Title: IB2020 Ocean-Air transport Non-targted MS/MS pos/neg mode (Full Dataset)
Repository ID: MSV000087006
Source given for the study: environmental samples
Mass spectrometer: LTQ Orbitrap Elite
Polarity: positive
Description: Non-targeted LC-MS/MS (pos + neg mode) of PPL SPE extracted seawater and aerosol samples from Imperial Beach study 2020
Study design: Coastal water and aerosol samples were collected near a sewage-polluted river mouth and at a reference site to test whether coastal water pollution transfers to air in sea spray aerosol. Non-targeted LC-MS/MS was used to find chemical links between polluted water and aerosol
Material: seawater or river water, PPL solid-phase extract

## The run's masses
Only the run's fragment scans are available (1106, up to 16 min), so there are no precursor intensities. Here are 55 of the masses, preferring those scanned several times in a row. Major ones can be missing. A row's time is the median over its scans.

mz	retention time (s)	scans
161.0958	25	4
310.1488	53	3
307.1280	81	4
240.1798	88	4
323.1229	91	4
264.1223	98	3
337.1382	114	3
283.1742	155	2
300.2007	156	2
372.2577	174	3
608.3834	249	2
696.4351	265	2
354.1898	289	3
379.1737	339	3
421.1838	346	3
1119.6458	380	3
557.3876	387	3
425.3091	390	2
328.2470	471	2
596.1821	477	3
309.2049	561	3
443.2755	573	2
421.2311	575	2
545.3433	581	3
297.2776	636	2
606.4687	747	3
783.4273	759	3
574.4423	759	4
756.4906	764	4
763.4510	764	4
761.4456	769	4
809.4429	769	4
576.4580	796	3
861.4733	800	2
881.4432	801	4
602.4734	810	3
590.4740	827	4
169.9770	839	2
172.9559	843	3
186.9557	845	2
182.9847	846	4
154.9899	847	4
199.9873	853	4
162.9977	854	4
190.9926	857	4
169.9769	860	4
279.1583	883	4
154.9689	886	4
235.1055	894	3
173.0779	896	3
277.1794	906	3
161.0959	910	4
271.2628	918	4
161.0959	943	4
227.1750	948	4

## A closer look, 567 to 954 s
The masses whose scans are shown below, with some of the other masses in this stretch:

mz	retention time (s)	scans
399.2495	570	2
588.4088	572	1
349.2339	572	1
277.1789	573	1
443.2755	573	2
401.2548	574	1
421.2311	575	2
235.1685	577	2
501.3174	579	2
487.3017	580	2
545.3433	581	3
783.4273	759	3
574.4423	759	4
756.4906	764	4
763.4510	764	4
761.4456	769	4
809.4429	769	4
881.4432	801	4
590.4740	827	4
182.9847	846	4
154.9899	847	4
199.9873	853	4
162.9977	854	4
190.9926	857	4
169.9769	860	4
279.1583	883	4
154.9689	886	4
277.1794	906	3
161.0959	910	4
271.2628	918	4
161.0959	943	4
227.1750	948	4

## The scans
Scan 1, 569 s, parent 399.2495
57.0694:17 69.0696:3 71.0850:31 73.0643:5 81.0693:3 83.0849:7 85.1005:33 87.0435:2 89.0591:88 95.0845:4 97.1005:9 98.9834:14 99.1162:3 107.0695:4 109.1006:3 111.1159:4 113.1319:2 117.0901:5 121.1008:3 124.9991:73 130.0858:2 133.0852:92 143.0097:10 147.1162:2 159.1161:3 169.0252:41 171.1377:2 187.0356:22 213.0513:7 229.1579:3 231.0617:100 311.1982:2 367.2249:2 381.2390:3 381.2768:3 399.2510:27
Tentatively 2-[2-(2-dodecoxyethoxy)ethoxy]ethyl dihydrogen phosphate, CCCCCCCCCCCCOCCOCCOCCOP(=O)(O)O or a related isomer (C18H39O7P, [M+H]+). Likely class: Organic phosphoric acids and derivatives.
Possible structures for C18H39O7P [M+H]+ (probability):
2-[2-(2-dodecoxyethoxy)ethoxy]ethyl dihydrogen phosphate, CCCCCCCCCCCCOCCOCCOCCOP(=O)(O)O (0.39)
not listed (0.61)

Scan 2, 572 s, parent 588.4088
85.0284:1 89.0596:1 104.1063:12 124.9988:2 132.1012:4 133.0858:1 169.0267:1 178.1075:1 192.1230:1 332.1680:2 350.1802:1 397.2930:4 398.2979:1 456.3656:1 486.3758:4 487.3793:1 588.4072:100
Fragments with one fitting formula: 132.1012 C6H14NO2+, 104.1063 C5H14NO+, 89.0596 C4H9O2+.

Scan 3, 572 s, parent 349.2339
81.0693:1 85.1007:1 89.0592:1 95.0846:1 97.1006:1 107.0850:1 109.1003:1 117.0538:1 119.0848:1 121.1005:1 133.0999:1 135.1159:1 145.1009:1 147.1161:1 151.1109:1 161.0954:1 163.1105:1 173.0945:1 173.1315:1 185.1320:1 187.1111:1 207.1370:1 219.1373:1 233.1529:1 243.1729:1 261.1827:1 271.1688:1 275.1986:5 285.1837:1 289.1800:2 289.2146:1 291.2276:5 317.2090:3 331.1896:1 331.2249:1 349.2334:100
Best ion formula, uncertain: C19H34NaO4+. This ion alone may not settle the call.

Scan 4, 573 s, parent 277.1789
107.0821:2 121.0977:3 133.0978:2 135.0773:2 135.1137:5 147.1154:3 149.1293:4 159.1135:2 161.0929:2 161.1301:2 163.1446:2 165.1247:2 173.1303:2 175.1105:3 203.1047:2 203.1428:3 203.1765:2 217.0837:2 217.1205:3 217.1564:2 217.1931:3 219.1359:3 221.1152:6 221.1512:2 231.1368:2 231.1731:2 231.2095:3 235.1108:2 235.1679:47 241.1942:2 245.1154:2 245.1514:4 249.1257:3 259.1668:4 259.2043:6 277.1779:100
Mass differences fit C2H2O to 235.1679, C4H8 to 221.1152. Likely formula C17H24O3 ([M+H]+, ion C17H25O3+).
Possible structures for C17H24O3 [M+H]+ (probability):
C=C(C)C1CCC2(C)CC(=O)C(OC(C)=O)C(C)=C2C1 (0.20)
CC(=O)OC12CCC(C)C3(CC(=O)C(C)=C3C1)C2(C)C (0.06)
not listed (0.74)

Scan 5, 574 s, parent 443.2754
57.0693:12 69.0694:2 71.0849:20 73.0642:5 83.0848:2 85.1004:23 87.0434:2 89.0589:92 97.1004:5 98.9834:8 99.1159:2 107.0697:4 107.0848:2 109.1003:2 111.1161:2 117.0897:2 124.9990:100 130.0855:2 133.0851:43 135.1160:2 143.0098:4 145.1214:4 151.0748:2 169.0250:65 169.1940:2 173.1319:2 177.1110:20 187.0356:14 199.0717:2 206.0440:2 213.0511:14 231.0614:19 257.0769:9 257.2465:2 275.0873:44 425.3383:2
Tentatively CCCCCCCCCCCCOCCOCCOCCOCCOP(=O)(O)O or a related isomer (C20H43O8P, [M+H]+). Likely class: Organic phosphoric acids and derivatives.

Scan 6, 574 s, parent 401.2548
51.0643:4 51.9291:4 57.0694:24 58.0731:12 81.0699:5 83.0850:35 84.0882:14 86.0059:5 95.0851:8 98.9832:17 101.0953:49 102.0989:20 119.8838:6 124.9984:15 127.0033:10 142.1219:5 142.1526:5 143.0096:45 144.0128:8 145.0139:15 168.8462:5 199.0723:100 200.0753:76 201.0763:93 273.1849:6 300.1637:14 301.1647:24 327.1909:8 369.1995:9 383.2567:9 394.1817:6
Fragments with one fitting formula: 142.1219 C8H16NO+, 101.0953 C6H13O+, 95.0851 C7H11+, 83.0850 C6H11+, 57.0694 C4H9+.

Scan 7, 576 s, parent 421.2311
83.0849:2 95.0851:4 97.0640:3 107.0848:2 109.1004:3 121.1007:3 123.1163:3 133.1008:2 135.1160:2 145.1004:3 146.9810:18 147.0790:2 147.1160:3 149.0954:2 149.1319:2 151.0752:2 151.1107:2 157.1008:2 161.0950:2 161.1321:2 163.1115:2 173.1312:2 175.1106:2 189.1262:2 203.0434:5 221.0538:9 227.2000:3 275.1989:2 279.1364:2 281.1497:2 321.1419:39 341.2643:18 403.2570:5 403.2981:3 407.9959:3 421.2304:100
Comes out with scan 1, and the two masses fit one molecule, C18H39O7P, as [M+H]+ there and [M+Na]+ here. From this scan alone: Mass differences fit HPO3 to 341.2643. Likely Tri(butoxyethyl)phosphate, CCCCOCCOP(=O)(OCCOCCCC)OCCOCCCC or a close isomer (C18H39O7P, [M+Na]+).
Possible structures for C18H39O7P [M+Na]+ (probability):
Tri(butoxyethyl)phosphate, CCCCOCCOP(=O)(OCCOCCCC)OCCOCCCC (0.32)
tris(6-hydroxyhexyl) phosphate, O=P(OCCCCCCO)(OCCCCCCO)OCCCCCCO (0.14)
tris[2-(2-methylpropoxy)ethyl] phosphate, CC(C)COCCOP(=O)(OCCOCC(C)C)OCCOCC(C)C (0.05)
not listed (0.49)

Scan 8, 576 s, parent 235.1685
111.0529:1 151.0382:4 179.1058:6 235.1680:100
Mass differences fit C4H8 to 179.1058. Likely formula C15H22O2 ([M+H]+, ion C15H23O2+).

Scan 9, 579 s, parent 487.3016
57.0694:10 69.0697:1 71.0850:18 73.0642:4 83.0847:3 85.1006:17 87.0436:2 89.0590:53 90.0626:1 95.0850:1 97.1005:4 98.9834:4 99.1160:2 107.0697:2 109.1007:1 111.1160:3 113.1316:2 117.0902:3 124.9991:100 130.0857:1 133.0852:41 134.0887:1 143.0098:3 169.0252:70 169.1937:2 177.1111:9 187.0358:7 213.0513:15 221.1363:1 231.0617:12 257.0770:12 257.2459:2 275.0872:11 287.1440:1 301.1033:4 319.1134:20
Tentatively CCCCCCCCCCCCOCCOCCOCCOCCOCCOP(=O)(O)O or a related isomer (C22H47O9P, [M+H]+). Likely class: Organic phosphoric acids and derivatives.

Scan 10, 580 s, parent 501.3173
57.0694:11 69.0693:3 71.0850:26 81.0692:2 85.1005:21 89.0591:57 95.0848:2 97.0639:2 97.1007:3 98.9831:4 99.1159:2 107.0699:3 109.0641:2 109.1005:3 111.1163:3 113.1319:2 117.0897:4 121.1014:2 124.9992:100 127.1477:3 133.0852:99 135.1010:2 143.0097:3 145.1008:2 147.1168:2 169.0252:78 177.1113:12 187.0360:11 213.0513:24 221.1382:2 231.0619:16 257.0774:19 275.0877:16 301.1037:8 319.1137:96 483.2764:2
Peaks explained: 133.0852 C6H13O3+, 124.9992 C2H6O4P+. Tentatively CCCCCCCCCCCCCOCCOCCOCCOCCOCCOP(=O)(O)O or a related isomer (C23H49O9P, [M+H]+). Likely class: Organic phosphoric acids and derivatives.
Possible structures for C23H49O9P [M+H]+ (probability):
CCCCCCCCCCCCCOCCOCCOCCOCCOCCOP(=O)(O)O (0.21)
not listed (0.79)

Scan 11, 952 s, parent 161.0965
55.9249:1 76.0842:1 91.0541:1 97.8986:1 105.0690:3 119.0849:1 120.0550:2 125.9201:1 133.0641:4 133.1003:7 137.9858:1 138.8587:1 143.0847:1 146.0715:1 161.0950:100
Mass differences fit H2O to 143.0847, CO to 133.1003, C2H4 to 133.0641, C2H2O to 119.0849. Fragments with one fitting formula: 143.0847 C11H11+, 133.1003 C10H13+, 119.0849 C9H11+, 105.0690 C8H9+, 91.0541 C7H7+.

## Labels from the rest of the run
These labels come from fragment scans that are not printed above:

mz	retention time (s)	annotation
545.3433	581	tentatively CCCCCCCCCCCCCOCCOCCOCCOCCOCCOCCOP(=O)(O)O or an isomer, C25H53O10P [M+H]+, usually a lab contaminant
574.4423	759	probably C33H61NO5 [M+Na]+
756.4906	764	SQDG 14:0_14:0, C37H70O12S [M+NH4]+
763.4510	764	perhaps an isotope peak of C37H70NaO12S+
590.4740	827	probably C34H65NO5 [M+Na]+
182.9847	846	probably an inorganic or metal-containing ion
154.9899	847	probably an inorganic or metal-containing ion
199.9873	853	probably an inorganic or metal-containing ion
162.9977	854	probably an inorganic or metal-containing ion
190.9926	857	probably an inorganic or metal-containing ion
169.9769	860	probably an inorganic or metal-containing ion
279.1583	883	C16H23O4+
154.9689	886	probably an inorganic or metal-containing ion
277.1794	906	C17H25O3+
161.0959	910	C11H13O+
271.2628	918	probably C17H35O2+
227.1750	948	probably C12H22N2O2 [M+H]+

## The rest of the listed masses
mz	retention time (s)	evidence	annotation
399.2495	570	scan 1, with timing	tentatively 2-[2-(2-dodecoxyethoxy)ethoxy]ethyl dihydrogen phosphate or an isomer, C18H39O7P [M+H]+, usually a lab contaminant, though it may just be [M+H]+ of the molecule that gives 421.2311 (likely Tri(butoxyethyl)phosphate or an isomer), usually a lab contaminant
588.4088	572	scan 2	no label
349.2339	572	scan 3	tentatively C19H34NaO4+
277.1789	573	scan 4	probably C17H24O3 [M+H]+
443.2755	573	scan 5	tentatively CCCCCCCCCCCCOCCOCCOCCOCCOP(=O)(O)O or an isomer, C20H43O8P [M+H]+, usually a lab contaminant
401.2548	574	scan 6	no label
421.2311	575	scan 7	likely Tri(butoxyethyl)phosphate or an isomer, C18H39O7P [M+Na]+, usually a lab contaminant
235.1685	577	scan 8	probably C15H22O2 [M+H]+
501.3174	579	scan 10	tentatively CCCCCCCCCCCCCOCCOCCOCCOCCOCCOP(=O)(O)O or an isomer, C23H49O9P [M+H]+, usually a lab contaminant
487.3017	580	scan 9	tentatively CCCCCCCCCCCCOCCOCCOCCOCCOCCOP(=O)(O)O or an isomer, C22H47O9P [M+H]+, usually a lab contaminant
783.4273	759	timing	probably [M+2Na-H]+ of the molecule that gives 756.4906 (SQDG 14:0_14:0)
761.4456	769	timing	probably [M+Na]+ of the molecule that gives 756.4906 (SQDG 14:0_14:0)
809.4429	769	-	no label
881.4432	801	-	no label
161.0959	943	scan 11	no label

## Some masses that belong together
- At 764 s, 3 masses probably come from one molecule, SQDG 14:0_14:0 (C37H70O12S): 756.4906 [M+NH4]+, 761.4456 [M+Na]+ and 783.4273 [M+2Na-H]+.